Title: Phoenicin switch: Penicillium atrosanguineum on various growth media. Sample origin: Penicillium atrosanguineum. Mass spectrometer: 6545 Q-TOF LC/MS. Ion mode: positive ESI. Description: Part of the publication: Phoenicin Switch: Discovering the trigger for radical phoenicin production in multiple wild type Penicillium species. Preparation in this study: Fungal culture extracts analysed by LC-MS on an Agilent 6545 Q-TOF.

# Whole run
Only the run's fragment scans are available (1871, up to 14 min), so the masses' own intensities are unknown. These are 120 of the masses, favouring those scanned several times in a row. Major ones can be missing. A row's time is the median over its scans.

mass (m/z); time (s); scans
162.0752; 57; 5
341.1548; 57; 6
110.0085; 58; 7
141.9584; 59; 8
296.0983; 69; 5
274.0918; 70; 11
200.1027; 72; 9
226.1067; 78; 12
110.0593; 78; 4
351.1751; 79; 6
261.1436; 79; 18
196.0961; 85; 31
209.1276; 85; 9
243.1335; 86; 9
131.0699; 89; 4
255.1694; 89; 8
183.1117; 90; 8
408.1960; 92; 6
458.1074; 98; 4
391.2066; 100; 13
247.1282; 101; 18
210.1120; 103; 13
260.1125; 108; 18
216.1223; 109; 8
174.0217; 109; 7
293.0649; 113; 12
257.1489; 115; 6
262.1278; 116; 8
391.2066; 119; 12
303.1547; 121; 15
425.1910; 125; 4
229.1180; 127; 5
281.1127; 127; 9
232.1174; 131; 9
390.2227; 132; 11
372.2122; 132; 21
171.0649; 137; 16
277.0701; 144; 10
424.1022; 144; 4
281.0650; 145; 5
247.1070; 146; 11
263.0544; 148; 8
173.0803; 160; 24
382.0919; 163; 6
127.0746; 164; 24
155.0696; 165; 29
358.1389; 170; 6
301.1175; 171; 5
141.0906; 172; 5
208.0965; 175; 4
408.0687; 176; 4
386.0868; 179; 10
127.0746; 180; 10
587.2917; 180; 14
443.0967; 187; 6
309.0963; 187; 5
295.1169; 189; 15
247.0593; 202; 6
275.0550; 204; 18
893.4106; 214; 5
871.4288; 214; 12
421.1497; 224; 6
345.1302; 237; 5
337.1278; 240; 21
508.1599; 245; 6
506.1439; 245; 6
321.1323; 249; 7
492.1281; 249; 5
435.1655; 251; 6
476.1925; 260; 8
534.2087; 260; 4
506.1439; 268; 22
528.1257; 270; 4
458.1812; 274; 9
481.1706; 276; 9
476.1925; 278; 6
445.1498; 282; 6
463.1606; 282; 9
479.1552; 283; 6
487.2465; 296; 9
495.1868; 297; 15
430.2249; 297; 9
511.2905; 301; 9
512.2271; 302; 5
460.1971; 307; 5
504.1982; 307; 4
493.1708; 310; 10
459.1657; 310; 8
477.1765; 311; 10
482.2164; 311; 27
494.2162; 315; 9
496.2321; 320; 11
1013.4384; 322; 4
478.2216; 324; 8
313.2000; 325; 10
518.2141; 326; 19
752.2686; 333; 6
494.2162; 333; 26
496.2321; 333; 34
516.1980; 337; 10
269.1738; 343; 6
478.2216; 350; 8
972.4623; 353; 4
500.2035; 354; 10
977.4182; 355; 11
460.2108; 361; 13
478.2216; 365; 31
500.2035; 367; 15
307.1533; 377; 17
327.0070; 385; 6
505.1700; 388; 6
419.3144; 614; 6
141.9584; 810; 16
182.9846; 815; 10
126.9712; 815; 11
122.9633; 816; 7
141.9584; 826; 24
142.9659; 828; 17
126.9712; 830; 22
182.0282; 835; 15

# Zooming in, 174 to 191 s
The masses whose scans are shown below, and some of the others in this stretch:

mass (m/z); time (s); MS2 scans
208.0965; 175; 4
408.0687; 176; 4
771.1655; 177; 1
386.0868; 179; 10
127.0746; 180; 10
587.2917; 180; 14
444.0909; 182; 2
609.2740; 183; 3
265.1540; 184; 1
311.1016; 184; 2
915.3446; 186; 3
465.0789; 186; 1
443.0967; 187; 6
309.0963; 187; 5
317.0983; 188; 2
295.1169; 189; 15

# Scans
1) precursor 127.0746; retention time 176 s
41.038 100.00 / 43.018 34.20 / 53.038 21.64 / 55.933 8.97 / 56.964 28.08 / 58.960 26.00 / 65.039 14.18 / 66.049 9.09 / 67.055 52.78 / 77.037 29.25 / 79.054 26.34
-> Composition C7H11O2+; not identified further. (p = 0.99).
Peak assignments:
41.038 = C3H5+
43.018 = C2H3O+
53.038 = C4H5+
65.039 = C5H5+
67.055 = C5H7+
79.054 = C6H7+

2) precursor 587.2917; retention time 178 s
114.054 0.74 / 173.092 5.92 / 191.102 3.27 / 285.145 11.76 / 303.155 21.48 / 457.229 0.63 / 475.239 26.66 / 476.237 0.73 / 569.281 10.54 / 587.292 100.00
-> Likely formula C26H42N4O11 ([M+H]+, ion C26H43N4O11+). (p = 0.95).
Peak assignments:
173.092 = C7H13N2O3+
191.102 = C7H15N2O4+
285.145 = C13H21N2O5+
303.155 = C13H23N2O6+
569.281 = C26H41N4O10+
587.292 = C26H43N4O11+ (precursor)
Possible structures for C26H42N4O11 [M+H]+ (probability):
0.21 CC(=O)NC(CCCN(O)C(=O)C=C(C)CCOC(=O)C(CCCN(O)C(=O)C=C(C)CCO)NC(C)=O)C(=O)O (in silico)
0.79 something else

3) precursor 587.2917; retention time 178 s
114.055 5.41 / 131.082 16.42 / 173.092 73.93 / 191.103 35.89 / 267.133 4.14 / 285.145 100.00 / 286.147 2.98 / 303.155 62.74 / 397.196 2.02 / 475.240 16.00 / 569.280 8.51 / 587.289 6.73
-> Likely formula C26H42N4O11 ([M+H]+, ion C26H43N4O11+). (p = 0.96).
Peak assignments:
114.055 = C5H8NO2+
131.082 = C5H11N2O2+
173.092 = C7H13N2O3+
191.103 = C7H15N2O4+
267.133 = C13H19N2O4+
285.145 = C13H21N2O5+
303.155 = C13H23N2O6+
569.280 = C26H41N4O10+
587.289 = C26H43N4O11+ (precursor)
Possible structures for C26H42N4O11 [M+H]+ (probability):
0.22 CC(=O)NC(CCCN(O)C(=O)C=C(C)CCOC(=O)C(CCCN(O)C(=O)C=C(C)CCO)NC(C)=O)C(=O)O (in silico)
0.78 something else

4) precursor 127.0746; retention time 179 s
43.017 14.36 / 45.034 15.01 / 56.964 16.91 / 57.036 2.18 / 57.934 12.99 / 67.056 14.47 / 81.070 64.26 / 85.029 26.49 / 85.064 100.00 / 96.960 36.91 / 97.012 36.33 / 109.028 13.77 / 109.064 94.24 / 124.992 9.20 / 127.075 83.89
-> Likely formula C7H10O2 ([M+H]+, ion C7H11O2+). (p = 0.90).
Peak assignments:
43.017 = C2H3O+
45.034 = C2H5O+
81.070 = C6H9+
85.029 = C4H5O2+
85.064 = C5H9O+
109.064 = C7H9O+
127.075 = C7H11O2+ (precursor)

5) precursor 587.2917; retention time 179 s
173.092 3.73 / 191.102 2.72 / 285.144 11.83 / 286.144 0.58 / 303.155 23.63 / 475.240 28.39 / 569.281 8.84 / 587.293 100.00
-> Likely formula C26H42N4O11 ([M+H]+, ion C26H43N4O11+). (p = 0.95).
Peak assignments:
173.092 = C7H13N2O3+
191.102 = C7H15N2O4+
285.144 = C13H21N2O5+
303.155 = C13H23N2O6+
569.281 = C26H41N4O10+
587.293 = C26H43N4O11+ (precursor)
Possible structures for C26H42N4O11 [M+H]+ (probability):
0.21 CC(=O)NC(CCCN(O)C(=O)C=C(C)CCOC(=O)C(CCCN(O)C(=O)C=C(C)CCO)NC(C)=O)C(=O)O (in silico)
0.79 something else

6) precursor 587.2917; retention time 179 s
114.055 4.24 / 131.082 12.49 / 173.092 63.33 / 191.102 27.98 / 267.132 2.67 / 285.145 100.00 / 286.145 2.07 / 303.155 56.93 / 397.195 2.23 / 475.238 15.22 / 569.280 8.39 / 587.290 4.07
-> Likely formula C26H42N4O11 ([M+H]+, ion C26H43N4O11+). (p = 0.96).
Peak assignments:
114.055 = C5H8NO2+
131.082 = C5H11N2O2+
173.092 = C7H13N2O3+
191.102 = C7H15N2O4+
285.145 = C13H21N2O5+
303.155 = C13H23N2O6+
475.238 = C20H35N4O9+
569.280 = C26H41N4O10+
587.290 = C26H43N4O11+ (precursor)
Possible structures for C26H42N4O11 [M+H]+ (probability):
0.22 CC(=O)NC(CCCN(O)C(=O)C=C(C)CCOC(=O)C(CCCN(O)C(=O)C=C(C)CCO)NC(C)=O)C(=O)O (in silico)
0.78 something else

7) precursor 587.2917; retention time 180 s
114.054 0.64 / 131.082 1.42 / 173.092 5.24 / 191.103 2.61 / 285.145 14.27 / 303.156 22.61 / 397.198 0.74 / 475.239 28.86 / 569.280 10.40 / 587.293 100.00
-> Likely formula C26H42N4O11 ([M+H]+, ion C26H43N4O11+). (p = 0.95).
Peak assignments:
131.082 = C5H11N2O2+
173.092 = C7H13N2O3+
191.103 = C7H15N2O4+
285.145 = C13H21N2O5+
303.156 = C13H23N2O6+
475.239 = C20H35N4O9+
569.280 = C26H41N4O10+
587.293 = C26H43N4O11+ (precursor)
Possible structures for C26H42N4O11 [M+H]+ (probability):
0.21 CC(=O)NC(CCCN(O)C(=O)C=C(C)CCOC(=O)C(CCCN(O)C(=O)C=C(C)CCO)NC(C)=O)C(=O)O (in silico)
0.79 something else

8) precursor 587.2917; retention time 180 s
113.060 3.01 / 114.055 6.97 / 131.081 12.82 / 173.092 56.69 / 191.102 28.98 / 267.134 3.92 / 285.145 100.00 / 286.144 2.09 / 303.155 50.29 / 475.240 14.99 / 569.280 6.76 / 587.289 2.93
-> Likely formula C26H42N4O11 ([M+H]+, ion C26H43N4O11+). (p = 0.96).
Peak assignments:
114.055 = C5H8NO2+
131.081 = C5H11N2O2+
173.092 = C7H13N2O3+
191.102 = C7H15N2O4+
285.145 = C13H21N2O5+
303.155 = C13H23N2O6+
569.280 = C26H41N4O10+
587.289 = C26H43N4O11+ (precursor)
Possible structures for C26H42N4O11 [M+H]+ (probability):
0.22 CC(=O)NC(CCCN(O)C(=O)C=C(C)CCOC(=O)C(CCCN(O)C(=O)C=C(C)CCO)NC(C)=O)C(=O)O (in silico)
0.78 something else

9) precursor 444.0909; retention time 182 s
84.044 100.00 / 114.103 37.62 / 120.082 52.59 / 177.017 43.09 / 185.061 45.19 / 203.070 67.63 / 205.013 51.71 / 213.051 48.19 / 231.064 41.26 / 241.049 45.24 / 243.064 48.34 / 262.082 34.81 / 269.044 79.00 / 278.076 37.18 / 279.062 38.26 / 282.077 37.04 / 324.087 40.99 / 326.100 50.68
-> Ion formula probably C21H18NO10+. (p = 0.57).
Peak assignments:
84.044 = C4H6NO+
177.017 = C9H5O4+
203.070 = C12H11O3+
231.064 = C13H11O4+
241.049 = C14H9O4+
243.064 = C14H11O4+
262.082 = C14H14O5+•
269.044 = C15H9O5+
324.087 = C18H14NO5+
326.100 = C18H16NO5+

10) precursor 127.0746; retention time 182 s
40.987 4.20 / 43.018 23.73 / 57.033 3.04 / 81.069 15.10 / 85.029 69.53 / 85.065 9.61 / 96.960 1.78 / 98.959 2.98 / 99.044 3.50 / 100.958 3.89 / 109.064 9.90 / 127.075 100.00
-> Composition C7H11O2+; not identified further. (p = 1.00).
Peak assignments:
43.018 = C2H3O+
57.033 = C3H5O+
81.069 = C6H9+
85.029 = C4H5O2+
85.065 = C5H9O+
99.044 = C5H7O2+
109.064 = C7H9O+
127.075 = C7H11O2+ (precursor)

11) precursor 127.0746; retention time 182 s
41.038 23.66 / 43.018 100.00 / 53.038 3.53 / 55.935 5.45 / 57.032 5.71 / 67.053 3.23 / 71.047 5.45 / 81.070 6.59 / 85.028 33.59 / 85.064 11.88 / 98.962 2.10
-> Likely formula C7H10O2 ([M+H]+, ion C7H11O2+). (p = 0.91).
Peak assignments:
41.038 = C3H5+
43.018 = C2H3O+
81.070 = C6H9+
85.028 = C4H5O2+
85.064 = C5H9O+
Possible structures for C7H10O2 [M+H]+ (probability):
0.15 4-hydroxyhepta-3,5-dien-2-one, CC=CC(O)=CC(C)=O
0.10 2,6-dimethyl-2,3-dihydropyran-4-one, CC1=CC(=O)CC(C)O1
0.05 1-cyclopropylbutane-1,3-dione, CC(=O)CC(=O)C1CC1
0.05 2,5-dimethyl-2,3-dihydropyran-4-one, CC1=COC(C)CC1=O
0.65 something else

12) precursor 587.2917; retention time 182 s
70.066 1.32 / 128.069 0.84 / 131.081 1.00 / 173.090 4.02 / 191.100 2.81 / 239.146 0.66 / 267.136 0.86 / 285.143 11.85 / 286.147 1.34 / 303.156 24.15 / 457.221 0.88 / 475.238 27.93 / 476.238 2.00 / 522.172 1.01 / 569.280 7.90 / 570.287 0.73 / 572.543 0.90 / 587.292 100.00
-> Likely formula C26H42N4O11 ([M+H]+, ion C26H43N4O11+). (p = 0.91).
Peak assignments:
70.066 = C4H8N+
285.143 = C13H21N2O5+
303.156 = C13H23N2O6+
475.238 = C20H35N4O9+
476.238 = C24H34N3O7+
569.280 = C26H41N4O10+
587.292 = C26H43N4O11+ (precursor)
Possible structures for C26H42N4O11 [M+H]+ (probability):
0.22 CC(=O)NC(CCCN(O)C(=O)C=C(C)CCOC(=O)C(CCCN(O)C(=O)C=C(C)CCO)NC(C)=O)C(=O)O (in silico)
0.78 something else

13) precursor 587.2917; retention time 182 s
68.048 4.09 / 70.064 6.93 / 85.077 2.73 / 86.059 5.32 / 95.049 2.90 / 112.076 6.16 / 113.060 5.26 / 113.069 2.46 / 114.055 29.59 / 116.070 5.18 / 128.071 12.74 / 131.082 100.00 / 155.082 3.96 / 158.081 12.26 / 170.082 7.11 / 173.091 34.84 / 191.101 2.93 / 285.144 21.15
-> Composition C26H43N4O11+; not identified further. A better scan would help confirm this. (p = 0.94).
Peak assignments:
70.064 = C4H8N+
86.059 = C4H8NO+
112.076 = C6H10NO+
113.060 = C6H9O2+
114.055 = C5H8NO2+
116.070 = C5H10NO2+
128.071 = C6H10NO2+
131.082 = C5H11N2O2+
158.081 = C7H12NO3+
170.082 = C8H12NO3+
173.091 = C7H13N2O3+
285.144 = C13H21N2O5+

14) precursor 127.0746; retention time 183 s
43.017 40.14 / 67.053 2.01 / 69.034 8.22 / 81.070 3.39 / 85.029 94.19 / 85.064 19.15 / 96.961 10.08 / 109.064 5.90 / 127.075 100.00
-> Composition C7H11O2+; not identified further. (p = 1.00).
Peak assignments:
43.017 = C2H3O+
69.034 = C4H5O+
85.029 = C4H5O2+
85.064 = C5H9O+
109.064 = C7H9O+
127.075 = C7H11O2+ (precursor)

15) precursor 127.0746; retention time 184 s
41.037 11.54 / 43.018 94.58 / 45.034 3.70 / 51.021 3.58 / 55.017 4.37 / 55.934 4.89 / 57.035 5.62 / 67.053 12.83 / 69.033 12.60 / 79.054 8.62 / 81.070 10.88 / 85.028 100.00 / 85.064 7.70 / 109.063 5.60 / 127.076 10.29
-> Likely formula C7H10O2 ([M+H]+, ion C7H11O2+). (p = 0.93).
Peak assignments:
41.037 = C3H5+
43.018 = C2H3O+
55.017 = C3H3O+
69.033 = C4H5O+
79.054 = C6H7+
81.070 = C6H9+
85.028 = C4H5O2+
85.064 = C5H9O+
127.076 = C7H11O2+ (precursor)
Possible structures for C7H10O2 [M+H]+ (probability):
0.15 4-hydroxyhepta-3,5-dien-2-one, CC=CC(O)=CC(C)=O
0.10 2,6-dimethyl-2,3-dihydropyran-4-one, CC1=CC(=O)CC(C)O1
0.05 1-cyclopropylbutane-1,3-dione, CC(=O)CC(=O)C1CC1
0.05 2,5-dimethyl-2,3-dihydropyran-4-one, CC1=COC(C)CC1=O
0.65 something else

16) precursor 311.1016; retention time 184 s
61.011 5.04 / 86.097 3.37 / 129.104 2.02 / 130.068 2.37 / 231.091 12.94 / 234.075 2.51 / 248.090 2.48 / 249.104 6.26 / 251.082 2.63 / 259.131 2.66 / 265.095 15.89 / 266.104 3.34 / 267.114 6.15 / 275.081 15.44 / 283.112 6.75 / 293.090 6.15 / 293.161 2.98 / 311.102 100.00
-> Likely formula C17H14N2O4 ([M+H]+, ion C17H15N2O4+). (p = 0.83).
Peak assignments:
231.091 = C16H11N2+
234.075 = C12H12NO4+
251.082 = C15H11N2O2+
265.095 = C16H13N2O2+
266.104 = C16H14N2O2+•
267.114 = C16H15N2O2+
275.081 = C17H11N2O2+
293.090 = C17H13N2O3+
311.102 = C17H15N2O4+ (precursor)

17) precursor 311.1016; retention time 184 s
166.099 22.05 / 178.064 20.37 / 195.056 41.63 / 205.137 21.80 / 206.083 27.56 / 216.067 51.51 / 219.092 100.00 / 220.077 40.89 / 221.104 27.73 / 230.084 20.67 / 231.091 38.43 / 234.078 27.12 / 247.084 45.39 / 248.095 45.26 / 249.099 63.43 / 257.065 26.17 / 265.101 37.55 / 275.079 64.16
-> Likely formula C17H14N2O4 ([M+H]+, ion C17H15N2O4+). (p = 0.81).
Peak assignments:
178.064 = C13H8N+
206.083 = C14H10N2+•
216.067 = C15H8N2+•
219.092 = C15H11N2+
230.084 = C16H10N2+•
231.091 = C16H11N2+
234.078 = C15H10N2O+•
247.084 = C13H13NO4+•
248.095 = C16H12N2O+•
275.079 = C17H11N2O2+

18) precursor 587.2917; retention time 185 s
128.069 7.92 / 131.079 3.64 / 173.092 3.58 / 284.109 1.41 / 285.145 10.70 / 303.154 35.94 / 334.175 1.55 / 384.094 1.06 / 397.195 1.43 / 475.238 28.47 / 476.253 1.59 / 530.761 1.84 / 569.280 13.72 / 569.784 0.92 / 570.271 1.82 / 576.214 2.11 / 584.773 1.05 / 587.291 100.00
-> Likely formula C26H42N4O11 ([M+H]+, ion C26H43N4O11+). (p = 0.92). Class: Carboxylic acids and derivatives.
Peak assignments:
173.092 = C7H13N2O3+
285.145 = C13H21N2O5+
303.154 = C13H23N2O6+
334.175 = C17H24N3O4+
475.238 = C20H35N4O9+
569.280 = C26H41N4O10+
587.291 = C26H43N4O11+ (precursor)
Possible structures for C26H42N4O11 [M+H]+ (probability):
0.21 CC(=O)NC(CCCN(O)C(=O)C=C(C)CCOC(=O)C(CCCN(O)C(=O)C=C(C)CCO)NC(C)=O)C(=O)O (in silico)
0.79 something else

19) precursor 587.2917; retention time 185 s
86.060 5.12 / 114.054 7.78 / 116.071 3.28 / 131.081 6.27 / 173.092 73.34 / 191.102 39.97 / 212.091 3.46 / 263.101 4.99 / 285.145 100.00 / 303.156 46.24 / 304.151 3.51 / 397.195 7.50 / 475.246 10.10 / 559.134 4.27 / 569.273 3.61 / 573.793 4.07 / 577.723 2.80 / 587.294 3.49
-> Likely formula C26H42N4O11 ([M+H]+, ion C26H43N4O11+). (p = 0.94).
Peak assignments:
86.060 = C4H8NO+
114.054 = C5H8NO2+
131.081 = C5H11N2O2+
173.092 = C7H13N2O3+
191.102 = C7H15N2O4+
263.101 = C13H15N2O4+
285.145 = C13H21N2O5+
303.156 = C13H23N2O6+
397.195 = C19H29N2O7+
587.294 = C26H43N4O11+ (precursor)
Possible structures for C26H42N4O11 [M+H]+ (probability):
0.22 CC(=O)NC(CCCN(O)C(=O)C=C(C)CCOC(=O)C(CCCN(O)C(=O)C=C(C)CCO)NC(C)=O)C(=O)O (in silico)
0.78 something else

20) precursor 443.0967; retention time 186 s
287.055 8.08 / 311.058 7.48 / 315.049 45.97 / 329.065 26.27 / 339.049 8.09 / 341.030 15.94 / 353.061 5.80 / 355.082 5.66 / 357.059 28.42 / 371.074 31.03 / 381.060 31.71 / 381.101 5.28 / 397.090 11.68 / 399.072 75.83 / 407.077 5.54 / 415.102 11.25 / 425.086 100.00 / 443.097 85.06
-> Likely formula C22H18O10 ([M+H]+, ion C22H19O10+). (p = 0.97).
Peak assignments:
287.055 = C15H11O6+
315.049 = C16H11O7+
329.065 = C17H13O7+
339.049 = C18H11O7+
341.030 = C17H9O8+
355.082 = C19H15O7+
357.059 = C18H13O8+
371.074 = C19H15O8+
381.060 = C20H13O8+
397.090 = C21H17O8+
399.072 = C20H15O9+
407.077 = C22H15O8+
415.102 = C21H19O9+
425.086 = C22H17O9+
443.097 = C22H19O10+ (precursor)

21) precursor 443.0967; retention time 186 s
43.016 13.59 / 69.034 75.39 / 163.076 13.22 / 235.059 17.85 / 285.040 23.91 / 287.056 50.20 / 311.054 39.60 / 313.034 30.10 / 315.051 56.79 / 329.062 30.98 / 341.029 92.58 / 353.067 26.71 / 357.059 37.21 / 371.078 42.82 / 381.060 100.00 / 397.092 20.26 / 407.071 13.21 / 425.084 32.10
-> Likely formula C22H18O10 ([M+H]+, ion C22H19O10+). (p = 0.98).
Peak assignments:
69.034 = C4H5O+
163.076 = C10H11O2+
235.059 = C12H11O5+
285.040 = C15H9O6+
287.056 = C15H11O6+
311.054 = C17H11O6+
313.034 = C16H9O7+
315.051 = C16H11O7+
341.029 = C17H9O8+
357.059 = C18H13O8+
371.078 = C19H15O8+
381.060 = C20H13O8+
397.092 = C21H17O8+
425.084 = C22H17O9+

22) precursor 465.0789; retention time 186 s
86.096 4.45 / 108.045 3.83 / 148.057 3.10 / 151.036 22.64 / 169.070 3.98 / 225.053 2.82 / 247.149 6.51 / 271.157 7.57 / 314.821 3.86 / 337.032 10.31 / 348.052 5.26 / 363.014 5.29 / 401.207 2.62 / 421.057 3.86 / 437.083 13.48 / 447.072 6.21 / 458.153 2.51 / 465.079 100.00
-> Elutes with scan 20, and the two masses fit one molecule, C22H18O10, as [M+H]+ there and [M+Na]+ here. Without that clue: Precursor loses CO to 437.083. By mass alone: 86.096 C5H12N+. Often a marker: 86.096 (leucine or isoleucine immonium); isomers are possible. No formula scored well. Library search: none.

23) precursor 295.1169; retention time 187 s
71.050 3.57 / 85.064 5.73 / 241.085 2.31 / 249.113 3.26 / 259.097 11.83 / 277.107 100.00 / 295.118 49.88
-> Likely formula C15H18O6 ([M+H]+, ion C15H19O6+). (p = 0.96).
Peak assignments:
85.064 = C5H9O+
259.097 = C15H15O4+
277.107 = C15H17O5+
295.118 = C15H19O6+ (precursor)

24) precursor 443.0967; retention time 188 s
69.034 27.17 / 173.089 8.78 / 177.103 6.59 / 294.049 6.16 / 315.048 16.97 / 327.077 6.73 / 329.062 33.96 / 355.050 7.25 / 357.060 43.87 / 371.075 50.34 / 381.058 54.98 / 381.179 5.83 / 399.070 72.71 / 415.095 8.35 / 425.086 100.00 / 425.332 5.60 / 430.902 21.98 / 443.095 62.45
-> Likely formula C22H18O10 ([M+H]+, ion C22H19O10+). (p = 0.95).
Peak assignments:
69.034 = C4H5O+
315.048 = C16H11O7+
357.060 = C18H13O8+
371.075 = C19H15O8+
381.058 = C20H13O8+
399.070 = C20H15O9+
425.086 = C22H17O9+
443.095 = C22H19O10+ (precursor)

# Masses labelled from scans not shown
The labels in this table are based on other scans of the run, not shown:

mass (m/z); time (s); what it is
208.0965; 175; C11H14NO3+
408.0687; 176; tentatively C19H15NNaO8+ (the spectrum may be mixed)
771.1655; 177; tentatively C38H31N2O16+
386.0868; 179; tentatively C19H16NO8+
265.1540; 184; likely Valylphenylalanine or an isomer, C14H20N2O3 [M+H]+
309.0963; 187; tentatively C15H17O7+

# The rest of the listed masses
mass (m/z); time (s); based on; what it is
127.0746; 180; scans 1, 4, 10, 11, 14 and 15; probably C7H10O2 [M+H]+
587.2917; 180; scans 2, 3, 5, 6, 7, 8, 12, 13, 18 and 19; probably C26H42N4O11 [M+H]+
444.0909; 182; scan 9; tentatively C21H18NO10+
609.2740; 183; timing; probably [M+Na]+ of the molecule that gives 587.2917 (C26H42N4O11)
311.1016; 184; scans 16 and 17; probably C17H14N2O4 [M+H]+
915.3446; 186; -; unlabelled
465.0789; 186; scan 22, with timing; probably [M+Na]+ of the molecule that gives 443.0967 (C22H18O10)
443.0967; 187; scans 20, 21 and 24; probably C22H18O10 [M+H]+
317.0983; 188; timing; probably [M+Na]+ of the molecule that gives 295.1169 (C15H18O6)
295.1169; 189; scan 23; probably C15H18O6 [M+H]+

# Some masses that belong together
- At 180 s, 2 masses probably come from one molecule, C26H42N4O11: 587.2917 [M+H]+ and 609.2740 [M+Na]+.
- At 187 s, 2 masses probably come from one molecule, C22H18O10: 443.0967 [M+H]+ and 465.0789 [M+Na]+.
- At 189 s, 2 masses probably come from one molecule, C15H18O6: 295.1169 [M+H]+ and 317.0983 [M+Na]+.